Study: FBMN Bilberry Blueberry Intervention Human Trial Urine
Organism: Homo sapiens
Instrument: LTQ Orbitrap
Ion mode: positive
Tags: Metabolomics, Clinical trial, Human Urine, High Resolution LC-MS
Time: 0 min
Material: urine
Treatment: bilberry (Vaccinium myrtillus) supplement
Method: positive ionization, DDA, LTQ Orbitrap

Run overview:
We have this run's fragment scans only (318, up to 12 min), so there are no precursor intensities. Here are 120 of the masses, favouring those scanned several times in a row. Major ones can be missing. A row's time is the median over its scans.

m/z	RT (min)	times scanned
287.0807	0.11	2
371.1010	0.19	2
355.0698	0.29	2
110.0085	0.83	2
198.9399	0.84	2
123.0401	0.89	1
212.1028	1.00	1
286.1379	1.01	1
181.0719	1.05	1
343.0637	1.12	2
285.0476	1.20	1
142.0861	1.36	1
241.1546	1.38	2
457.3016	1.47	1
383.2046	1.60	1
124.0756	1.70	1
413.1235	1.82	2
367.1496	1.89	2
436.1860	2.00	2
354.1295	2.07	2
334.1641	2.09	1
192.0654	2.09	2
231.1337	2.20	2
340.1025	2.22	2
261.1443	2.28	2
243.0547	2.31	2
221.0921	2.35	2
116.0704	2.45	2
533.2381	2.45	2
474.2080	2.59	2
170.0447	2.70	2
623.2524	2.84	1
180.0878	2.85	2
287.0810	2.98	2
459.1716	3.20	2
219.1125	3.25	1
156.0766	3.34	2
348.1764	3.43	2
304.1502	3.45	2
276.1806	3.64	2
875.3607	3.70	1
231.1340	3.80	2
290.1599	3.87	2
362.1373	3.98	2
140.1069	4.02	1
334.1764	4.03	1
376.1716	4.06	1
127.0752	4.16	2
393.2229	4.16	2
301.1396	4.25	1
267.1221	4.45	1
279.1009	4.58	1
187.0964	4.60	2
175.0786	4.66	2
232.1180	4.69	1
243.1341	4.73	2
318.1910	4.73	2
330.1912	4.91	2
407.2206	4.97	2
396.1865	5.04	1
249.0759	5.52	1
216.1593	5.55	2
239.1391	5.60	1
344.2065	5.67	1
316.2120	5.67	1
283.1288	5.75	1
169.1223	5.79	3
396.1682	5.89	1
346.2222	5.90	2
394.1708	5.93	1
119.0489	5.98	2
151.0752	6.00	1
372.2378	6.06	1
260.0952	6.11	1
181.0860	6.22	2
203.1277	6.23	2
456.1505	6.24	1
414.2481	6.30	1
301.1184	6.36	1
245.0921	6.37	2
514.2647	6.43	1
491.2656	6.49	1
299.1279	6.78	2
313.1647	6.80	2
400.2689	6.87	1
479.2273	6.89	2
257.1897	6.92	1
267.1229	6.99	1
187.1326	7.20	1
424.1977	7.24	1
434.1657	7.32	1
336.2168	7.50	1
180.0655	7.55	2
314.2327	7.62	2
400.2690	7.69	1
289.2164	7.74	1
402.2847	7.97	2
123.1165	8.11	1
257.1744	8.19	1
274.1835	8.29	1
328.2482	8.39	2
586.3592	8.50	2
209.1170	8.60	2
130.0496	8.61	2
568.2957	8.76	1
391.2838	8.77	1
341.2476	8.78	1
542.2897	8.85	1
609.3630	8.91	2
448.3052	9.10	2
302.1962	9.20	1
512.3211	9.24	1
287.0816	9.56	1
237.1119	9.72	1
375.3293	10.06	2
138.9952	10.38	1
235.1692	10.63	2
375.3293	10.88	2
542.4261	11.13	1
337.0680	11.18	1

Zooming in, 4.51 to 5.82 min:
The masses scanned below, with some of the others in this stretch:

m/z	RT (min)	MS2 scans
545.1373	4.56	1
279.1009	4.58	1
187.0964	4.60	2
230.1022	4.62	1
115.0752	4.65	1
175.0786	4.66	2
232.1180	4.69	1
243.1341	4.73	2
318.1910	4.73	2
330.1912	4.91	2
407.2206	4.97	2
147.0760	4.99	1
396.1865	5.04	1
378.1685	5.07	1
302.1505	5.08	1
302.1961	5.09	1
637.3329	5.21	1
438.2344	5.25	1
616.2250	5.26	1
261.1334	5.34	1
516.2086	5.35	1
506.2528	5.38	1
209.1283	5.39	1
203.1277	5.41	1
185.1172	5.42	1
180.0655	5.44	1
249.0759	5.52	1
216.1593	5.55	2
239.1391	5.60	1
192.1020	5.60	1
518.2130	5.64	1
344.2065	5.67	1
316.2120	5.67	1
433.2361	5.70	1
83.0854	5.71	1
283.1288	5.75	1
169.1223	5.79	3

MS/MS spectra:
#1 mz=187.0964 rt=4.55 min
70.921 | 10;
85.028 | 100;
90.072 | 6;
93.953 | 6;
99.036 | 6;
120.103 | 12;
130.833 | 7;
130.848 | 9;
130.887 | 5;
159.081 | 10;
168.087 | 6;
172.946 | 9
Best ion formula, uncertain: C9H15O4+. (p = 0.68).
Assigned peaks:
  85.028 C4H5O2+ loss of C5H10O2

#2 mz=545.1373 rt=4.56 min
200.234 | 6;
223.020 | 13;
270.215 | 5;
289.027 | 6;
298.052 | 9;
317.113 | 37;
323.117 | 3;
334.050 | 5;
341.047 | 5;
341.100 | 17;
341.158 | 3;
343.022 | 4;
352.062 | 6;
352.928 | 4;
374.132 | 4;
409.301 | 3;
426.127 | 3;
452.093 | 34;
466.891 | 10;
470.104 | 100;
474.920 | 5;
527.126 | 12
Likely formula C21H28N4O9S2 ([M+H]+, ion C21H29N4O9S2+). (p = 0.85). Likely class: Carboxylic acids and derivatives.
Assigned peaks:
  343.022 C12H11N2O8S+
  452.093 C19H22N3O6S2+ loss of C2H7NO3
  470.104 C19H24N3O7S2+ loss of C2H5NO2
  527.126 C21H27N4O8S2+ loss of H2O
Structure candidates for C21H28N4O9S2 [M+H]+, most likely first:
  NC(CSSCC(NC(=O)CCC(NC(=O)Cc1ccccc1)C(=O)O)C(=O)NCC(=O)O)C(=O)O (in silico) 0.17
  other 0.83

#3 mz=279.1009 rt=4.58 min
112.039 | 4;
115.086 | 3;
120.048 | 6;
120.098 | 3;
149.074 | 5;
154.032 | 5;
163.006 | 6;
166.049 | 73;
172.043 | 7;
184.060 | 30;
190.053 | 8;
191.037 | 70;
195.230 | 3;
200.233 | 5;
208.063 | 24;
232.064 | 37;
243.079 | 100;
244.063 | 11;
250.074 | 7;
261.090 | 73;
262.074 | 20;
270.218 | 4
Likely formula C10H18N2O5S ([M+H]+, ion C10H19N2O5S+). (p = 0.99).
Assigned peaks:
  112.039 C5H6NO2+ loss of C5H13NO3S
  120.048 C4H10NOS+ loss of C6H9NO4
  149.074 C5H13N2OS+ loss of C5H6O4
  154.032 C7H8NOS+
  163.006 C5H7O4S+ loss of C5H12N2O
  166.049 C8H8NO3+
  172.043 C7H10NO2S+ loss of C3H9NO3
  184.060 C8H10NO4+
  190.053 C7H12NO3S+ loss of C3H7NO2
  191.037 C7H11O4S+ loss of C3H8N2O
  208.063 C7H14NO4S+ loss of C3H5NO
  232.064 C9H14NO4S+ loss of CH5NO
  243.079 C10H15N2O3S+ loss of 2 H2O
  244.063 C10H14NO4S+ loss of H2O + NH3
  250.074 C9H16NO5S+ loss of CH3N
  261.090 C10H17N2O4S+ loss of H2O
  262.074 C10H16NO5S+ loss of NH3

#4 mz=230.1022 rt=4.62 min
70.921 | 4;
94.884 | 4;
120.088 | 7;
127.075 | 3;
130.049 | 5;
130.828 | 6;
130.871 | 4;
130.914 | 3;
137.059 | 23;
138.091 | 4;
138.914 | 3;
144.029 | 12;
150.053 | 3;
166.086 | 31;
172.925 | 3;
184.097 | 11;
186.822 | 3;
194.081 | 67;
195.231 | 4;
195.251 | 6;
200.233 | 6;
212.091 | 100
Likely formula C10H15NO5 ([M+H]+, ion C10H16NO5+). (p = 0.77).
Assigned peaks:
  130.049 C5H8NO3+ loss of C5H8O2
  137.059 C8H9O2+ loss of C2H7NO3
  144.029 C5H6NO4+ loss of C5H10O
  166.086 C9H12NO2+ loss of CH2O2 + H2O
  184.097 C9H14NO3+ loss of CH2O2
  194.081 C10H12NO3+ loss of 2 H2O
  212.091 C10H14NO4+ loss of H2O

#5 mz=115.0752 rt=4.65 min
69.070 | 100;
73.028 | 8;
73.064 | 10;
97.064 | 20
Composition C6H11O2+; not identified further. (p = 1.00). Likely class: Lactones.
Assigned peaks:
  69.070 C5H9+ loss of CH2O2
  73.028 C3H5O2+ loss of C3H6
  73.064 C4H9O+ loss of C2H2O
  97.064 C6H9O+ loss of H2O

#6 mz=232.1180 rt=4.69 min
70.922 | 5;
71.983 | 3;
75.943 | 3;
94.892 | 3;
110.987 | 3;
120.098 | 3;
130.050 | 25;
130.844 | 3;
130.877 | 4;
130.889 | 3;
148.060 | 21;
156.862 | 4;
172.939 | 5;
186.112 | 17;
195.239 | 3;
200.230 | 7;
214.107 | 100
Likely formula C10H17NO5 ([M+H]+, ion C10H18NO5+). (p = 0.80).
Assigned peaks:
  130.050 C5H8NO3+ loss of C5H10O2
  148.060 C5H10NO4+ loss of C5H8O
  186.112 C9H16NO3+ loss of CH2O2
  214.107 C10H16NO4+ loss of H2O

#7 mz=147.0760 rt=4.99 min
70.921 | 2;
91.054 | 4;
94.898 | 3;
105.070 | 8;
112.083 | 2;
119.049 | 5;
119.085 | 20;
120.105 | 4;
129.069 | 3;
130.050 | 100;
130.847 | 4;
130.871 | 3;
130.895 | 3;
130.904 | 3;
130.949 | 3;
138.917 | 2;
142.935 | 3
[M+H]+ of C5H10N2O3; probably Glutamine, NC(=O)CCC(N)C(=O)O or a near isomer. (p = 0.80).
Assigned peaks:
  130.050 C5H8NO3+ loss of NH3
Structure candidates for C5H10N2O3 [M+H]+, most likely first:
  Glutamine, NC(=O)CCC(N)C(=O)O 0.46
  other 0.54

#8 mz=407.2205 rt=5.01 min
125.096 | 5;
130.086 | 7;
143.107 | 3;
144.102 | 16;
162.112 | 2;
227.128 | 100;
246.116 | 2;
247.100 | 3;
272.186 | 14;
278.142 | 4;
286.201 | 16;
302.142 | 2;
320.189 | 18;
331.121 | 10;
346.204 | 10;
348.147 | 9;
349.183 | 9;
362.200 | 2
Likely formula C18H34N2O6S ([M+H]+, ion C18H35N2O6S+). (p = 0.76).
Assigned peaks:
  125.096 C8H13O+
  130.086 C6H12NO2+
  144.102 C7H14NO2+
  227.128 C12H19O4+ loss of C6H16N2O2S
  272.186 C14H26NO4+ loss of C4H9NO2S
  286.201 C15H28NO4+ loss of C3H7NO2S
  320.189 C15H30NO4S+ loss of C3H5NO2
  346.204 C17H32NO4S+ loss of CH3NO2
  348.147 C15H26NO6S+ loss of C3H9N

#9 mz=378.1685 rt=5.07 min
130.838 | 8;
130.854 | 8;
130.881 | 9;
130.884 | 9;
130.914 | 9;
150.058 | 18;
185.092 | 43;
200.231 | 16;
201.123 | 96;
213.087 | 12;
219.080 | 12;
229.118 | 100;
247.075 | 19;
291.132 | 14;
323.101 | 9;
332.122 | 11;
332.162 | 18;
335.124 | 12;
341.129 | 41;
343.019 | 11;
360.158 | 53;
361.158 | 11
Likely formula C15H27N3O6S ([M+H]+, ion C15H28N3O6S+). (p = 0.83).
Assigned peaks:
  150.058 C5H12NO2S+
  185.092 C8H13N2O3+ loss of C7H15NO3S
  201.123 C9H17N2O3+ loss of C6H11NO3S
  213.087 C9H13N2O4+ loss of C6H15NO2S
  219.080 C8H15N2O3S+ loss of C7H13NO3
  229.118 C10H17N2O4+ loss of C5H11NO2S
  247.075 C9H15N2O4S+ loss of C6H13NO2
  360.158 C15H26N3O5S+ loss of H2O
Structure candidates for C15H27N3O6S [M+H]+, most likely first:
  Val-Glu-Met, CSCCC(NC(=O)C(CCC(=O)O)NC(=O)C(N)C(C)C)C(=O)O 0.20
  Glu-Val-Met, CSCCC(NC(=O)C(NC(=O)C(N)CCC(=O)O)C(C)C)C(=O)O 0.08
  Asp-Leu-Met, CSCCC(NC(=O)C(CC(C)C)NC(=O)C(N)CC(=O)O)C(=O)O 0.03
  other 0.69

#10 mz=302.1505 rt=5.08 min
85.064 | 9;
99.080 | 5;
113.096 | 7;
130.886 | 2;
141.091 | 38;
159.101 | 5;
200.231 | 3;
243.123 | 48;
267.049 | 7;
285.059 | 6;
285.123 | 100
Mass differences fit NH3 to 285.123.

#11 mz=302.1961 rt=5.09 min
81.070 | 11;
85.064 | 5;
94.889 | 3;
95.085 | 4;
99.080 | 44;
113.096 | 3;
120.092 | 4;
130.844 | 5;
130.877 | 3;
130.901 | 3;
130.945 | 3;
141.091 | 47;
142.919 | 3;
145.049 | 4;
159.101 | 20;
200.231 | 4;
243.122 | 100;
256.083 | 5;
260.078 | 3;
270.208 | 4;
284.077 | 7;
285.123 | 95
Composition C15H28NO5+; not identified further. (p = 1.00).
Assigned peaks:
  81.070 C6H9+
  85.064 C5H9O+
  99.080 C6H11O+
  141.091 C8H13O2+ loss of C7H15NO3
  145.049 C6H9O4+ loss of C9H19NO
  159.101 C8H15O3+ loss of C7H13NO2
  243.122 C12H19O5+ loss of C3H9N

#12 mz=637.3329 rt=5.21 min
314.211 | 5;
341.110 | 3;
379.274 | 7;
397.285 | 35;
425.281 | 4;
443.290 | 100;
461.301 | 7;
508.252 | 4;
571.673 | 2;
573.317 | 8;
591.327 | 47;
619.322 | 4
Mass differences fit CH2O2 to 591.327. Formula candidates: C32H49N2O11+, score 0.87. Top candidate: [M+H]+ of C32H48N2O11. Under C32H49N2O11+: assigned ions: 591.327 C31H47N2O9+, 573.317 C31H45N2O8+, 508.252 C26H38NO9+, 461.301 C26H41N2O5+, 443.290 C26H39N2O4+, 397.285 C25H37N2O2+, 379.274 C25H35N2O+, 314.211 C20H28NO2+.

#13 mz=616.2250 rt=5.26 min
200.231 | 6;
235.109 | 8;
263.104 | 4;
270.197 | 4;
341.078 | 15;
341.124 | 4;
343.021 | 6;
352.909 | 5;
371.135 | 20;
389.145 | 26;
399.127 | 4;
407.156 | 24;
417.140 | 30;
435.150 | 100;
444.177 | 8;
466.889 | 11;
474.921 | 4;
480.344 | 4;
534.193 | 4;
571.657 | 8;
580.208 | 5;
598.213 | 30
Mass differences fit H2O to 598.213. Formula candidates: C34H32F2N3O6+, score 0.40; C31H33F3N3O7+, score 0.40; C26H39N3O12P+, score 0.13.

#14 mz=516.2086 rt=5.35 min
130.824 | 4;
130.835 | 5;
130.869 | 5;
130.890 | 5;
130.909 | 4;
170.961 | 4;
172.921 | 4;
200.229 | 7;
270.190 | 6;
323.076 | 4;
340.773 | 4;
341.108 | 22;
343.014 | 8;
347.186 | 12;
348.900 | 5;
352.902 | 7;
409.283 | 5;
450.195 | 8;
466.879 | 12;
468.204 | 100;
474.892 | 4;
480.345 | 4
Mass differences fit CH4S to 468.204. Formula candidates: C24H38NO7S2+, score 0.14.

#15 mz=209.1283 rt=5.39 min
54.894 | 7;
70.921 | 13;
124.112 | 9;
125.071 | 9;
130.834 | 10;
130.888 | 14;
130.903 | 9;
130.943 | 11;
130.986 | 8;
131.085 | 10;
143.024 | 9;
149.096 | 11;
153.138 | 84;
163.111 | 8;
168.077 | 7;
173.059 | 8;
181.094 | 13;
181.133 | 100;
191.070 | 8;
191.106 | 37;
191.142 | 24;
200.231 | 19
Composition C11H17N2O2+; not identified further. (p = 0.90). Likely class: Carboxylic acids and derivatives.
Assigned peaks:
  124.112 C8H14N+ loss of C3H3NO2
  125.071 C6H9N2O+ loss of C5H8O
  131.085 C10H11+ loss of CH6N2O2
  149.096 C10H13O+ loss of CH4N2O
  153.138 C9H17N2+ loss of C2O2
  181.133 C10H17N2O+ loss of CO

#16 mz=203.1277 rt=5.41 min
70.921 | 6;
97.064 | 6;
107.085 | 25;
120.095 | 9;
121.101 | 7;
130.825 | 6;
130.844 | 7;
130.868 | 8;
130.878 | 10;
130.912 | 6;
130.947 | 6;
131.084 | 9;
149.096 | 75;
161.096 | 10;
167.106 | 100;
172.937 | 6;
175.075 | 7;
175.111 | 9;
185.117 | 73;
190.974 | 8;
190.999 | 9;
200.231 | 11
Composition C10H19O4+; not identified further. This ion alone may not settle the call. (p = 0.96).
Assigned peaks:
  97.064 C6H9O+ loss of C4H10O3
  107.085 C8H11+
  121.101 C9H13+
  131.084 C10H11+
  149.096 C10H13O+ loss of 3 H2O
  167.106 C10H15O2+ loss of 2 H2O
  185.117 C10H17O3+ loss of H2O

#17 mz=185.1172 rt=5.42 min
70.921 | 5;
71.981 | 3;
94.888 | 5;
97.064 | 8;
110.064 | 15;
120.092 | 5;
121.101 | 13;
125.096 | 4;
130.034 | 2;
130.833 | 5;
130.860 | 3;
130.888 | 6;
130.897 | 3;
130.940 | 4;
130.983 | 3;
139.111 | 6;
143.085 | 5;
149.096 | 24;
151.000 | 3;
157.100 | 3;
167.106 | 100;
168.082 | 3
Best ion formula, uncertain: C10H17O3+. The call may need more than this one scan. (p = 0.84).
Assigned peaks:
  97.064 C6H9O+ loss of C4H8O2
  121.101 C9H13+ loss of CH2O2 + H2O
  125.096 C8H13O+ loss of C2H4O2
  139.111 C9H15O+ loss of CH2O2
  149.096 C10H13O+ loss of 2 H2O
  167.106 C10H15O2+ loss of H2O

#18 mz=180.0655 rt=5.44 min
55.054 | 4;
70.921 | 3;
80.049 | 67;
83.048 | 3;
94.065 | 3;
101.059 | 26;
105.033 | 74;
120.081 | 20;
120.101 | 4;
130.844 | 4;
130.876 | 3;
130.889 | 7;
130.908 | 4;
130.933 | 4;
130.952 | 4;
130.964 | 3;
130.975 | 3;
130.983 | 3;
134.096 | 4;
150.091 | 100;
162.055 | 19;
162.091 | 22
Likely formula C9H9NO3 ([M+H]+, ion C9H10NO3+). (p = 0.98).
Assigned peaks:
  55.054 C4H7+ loss of C5H3NO3
  80.049 C5H6N+ loss of C4H4O3
  105.033 C7H5O+ loss of C2H5NO2
  162.055 C9H8NO2+ loss of H2O
Structure candidates for C9H9NO3 [M+H]+, most likely first:
  Hippuric acid, O=C(O)CNC(=O)c1ccccc1 0.42
  [CH-]=[NH+]C1=CC2OC2(C=CC(=O)O)C1 0.04
  other 0.54

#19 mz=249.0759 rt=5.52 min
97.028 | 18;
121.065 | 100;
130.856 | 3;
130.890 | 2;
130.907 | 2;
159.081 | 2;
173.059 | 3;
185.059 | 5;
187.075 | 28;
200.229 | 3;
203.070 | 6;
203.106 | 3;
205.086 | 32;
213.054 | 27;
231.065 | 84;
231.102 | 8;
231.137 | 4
Likely formula C13H12O5 ([M+H]+, ion C13H13O5+). (p = 0.85).
Assigned peaks:
  97.028 C5H5O2+ loss of C8H8O3
  121.065 C8H9O+ loss of C5H4O4
  185.059 C12H9O2+ loss of CH2O2 + H2O
  187.075 C12H11O2+ loss of CH2O3
  203.070 C12H11O3+ loss of CH2O2
  205.086 C12H13O3+ loss of CO2
  213.054 C13H9O3+ loss of 2 H2O
  231.065 C13H11O4+ loss of H2O

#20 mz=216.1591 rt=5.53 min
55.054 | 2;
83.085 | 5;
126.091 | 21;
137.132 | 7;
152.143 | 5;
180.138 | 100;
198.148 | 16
Composition C11H22NO3+; not identified further. (p = 1.00).
Assigned peaks:
  83.085 C6H11+ loss of C5H11NO3
  126.091 C7H12NO+ loss of C4H10O2
  137.132 C10H17+ loss of CH5NO3
  152.143 C10H18N+ loss of CH2O2 + H2O
  180.138 C11H18NO+ loss of 2 H2O
  198.148 C11H20NO2+ loss of H2O

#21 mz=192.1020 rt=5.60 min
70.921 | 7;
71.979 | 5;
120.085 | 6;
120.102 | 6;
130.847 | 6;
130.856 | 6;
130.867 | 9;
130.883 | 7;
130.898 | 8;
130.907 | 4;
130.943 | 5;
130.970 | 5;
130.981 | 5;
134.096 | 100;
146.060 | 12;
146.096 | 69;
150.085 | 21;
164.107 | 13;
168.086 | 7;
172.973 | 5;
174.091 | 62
Composition C11H14NO2+; not identified further. (p = 0.99).
Assigned peaks:
  134.096 C9H12N+ loss of C2H2O2
  146.060 C9H8NO+ loss of C2H6O
  146.096 C10H12N+ loss of CH2O2
  164.107 C10H14NO+ loss of CO
  174.091 C11H12NO+ loss of H2O

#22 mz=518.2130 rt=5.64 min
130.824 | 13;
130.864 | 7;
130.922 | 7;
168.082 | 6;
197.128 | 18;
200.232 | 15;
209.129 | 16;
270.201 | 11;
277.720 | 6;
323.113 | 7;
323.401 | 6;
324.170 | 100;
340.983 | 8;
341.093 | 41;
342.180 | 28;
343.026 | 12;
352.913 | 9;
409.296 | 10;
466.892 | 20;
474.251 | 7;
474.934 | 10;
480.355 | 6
Best ion formula, uncertain: C25H32N3O9+. (p = 0.54).
Assigned peaks:
  197.128 C10H17N2O2+
  209.129 C11H17N2O2+
  324.170 C19H22N3O2+ loss of C6H10O7
  342.180 C19H24N3O3+ loss of C6H8O6

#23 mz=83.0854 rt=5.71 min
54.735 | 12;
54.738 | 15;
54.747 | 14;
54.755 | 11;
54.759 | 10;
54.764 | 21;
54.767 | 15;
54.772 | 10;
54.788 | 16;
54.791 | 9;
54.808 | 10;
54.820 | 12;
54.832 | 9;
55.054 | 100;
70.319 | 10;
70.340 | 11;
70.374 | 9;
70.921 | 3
Composition C6H11+; not identified further. This scan alone may not settle the call. Some main peaks are unassigned, so the spectrum may be mixed.

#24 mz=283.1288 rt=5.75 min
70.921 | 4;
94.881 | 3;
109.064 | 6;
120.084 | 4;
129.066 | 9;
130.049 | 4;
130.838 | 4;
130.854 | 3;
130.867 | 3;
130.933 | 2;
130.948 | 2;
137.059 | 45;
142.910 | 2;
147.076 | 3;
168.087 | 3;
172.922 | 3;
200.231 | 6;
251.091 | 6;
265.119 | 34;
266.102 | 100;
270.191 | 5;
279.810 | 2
Likely formula C13H18N2O5 ([M+H]+, ion C13H19N2O5+). (p = 0.90). Likely class: Carboxylic acids and derivatives.
Assigned peaks:
  109.064 C7H9O+ loss of C6H10N2O4
  129.066 C5H9N2O2+ loss of C8H10O3
  130.049 C5H8NO3+ loss of C8H11NO2
  137.059 C8H9O2+ loss of C5H10N2O3
  266.102 C13H16NO5+ loss of NH3

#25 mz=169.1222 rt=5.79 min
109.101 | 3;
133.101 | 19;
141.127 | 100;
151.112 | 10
Composition C10H17O2+; not identified further. (p = 1.00).
Assigned peaks:
  133.101 C10H13+ loss of 2 H2O
  141.127 C9H17O+ loss of CO
  151.112 C10H15O+ loss of H2O

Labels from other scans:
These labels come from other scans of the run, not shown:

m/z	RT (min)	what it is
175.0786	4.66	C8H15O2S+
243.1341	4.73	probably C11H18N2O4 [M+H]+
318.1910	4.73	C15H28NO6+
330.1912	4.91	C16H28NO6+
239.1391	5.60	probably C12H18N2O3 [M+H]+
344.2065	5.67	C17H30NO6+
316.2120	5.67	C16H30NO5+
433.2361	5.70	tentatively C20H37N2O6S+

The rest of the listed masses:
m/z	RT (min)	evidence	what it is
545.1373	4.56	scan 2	probably C21H28N4O9S2 [M+H]+
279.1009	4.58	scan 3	probably C10H18N2O5S [M+H]+
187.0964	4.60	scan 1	tentatively C9H15O4+
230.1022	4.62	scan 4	probably C10H15NO5 [M+H]+
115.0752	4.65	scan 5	C6H11O2+
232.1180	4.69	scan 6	probably C10H17NO5 [M+H]+
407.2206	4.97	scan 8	probably C18H34N2O6S [M+H]+
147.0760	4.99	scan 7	likely Glutamine or an isomer, C5H10N2O3 [M+H]+
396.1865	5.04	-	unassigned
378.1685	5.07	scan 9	probably C15H27N3O6S [M+H]+
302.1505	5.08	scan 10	unassigned
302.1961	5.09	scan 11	C15H28NO5+
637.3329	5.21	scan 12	unassigned
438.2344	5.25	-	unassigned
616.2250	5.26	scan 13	unassigned
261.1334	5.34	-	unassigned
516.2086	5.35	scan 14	unassigned
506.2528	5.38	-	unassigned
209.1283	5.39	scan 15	C11H17N2O2+
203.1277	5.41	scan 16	probably C10H19O4+
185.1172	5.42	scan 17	tentatively C10H17O3+
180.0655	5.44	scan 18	probably C9H9NO3 [M+H]+
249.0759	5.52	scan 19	probably C13H12O5 [M+H]+
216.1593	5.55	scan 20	C11H22NO3+
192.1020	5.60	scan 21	C11H14NO2+
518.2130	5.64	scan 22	tentatively C25H32N3O9+
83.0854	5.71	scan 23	probably C6H11+ (the spectrum may be mixed)
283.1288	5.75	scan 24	probably C13H18N2O5 [M+H]+
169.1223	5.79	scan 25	C10H17O2+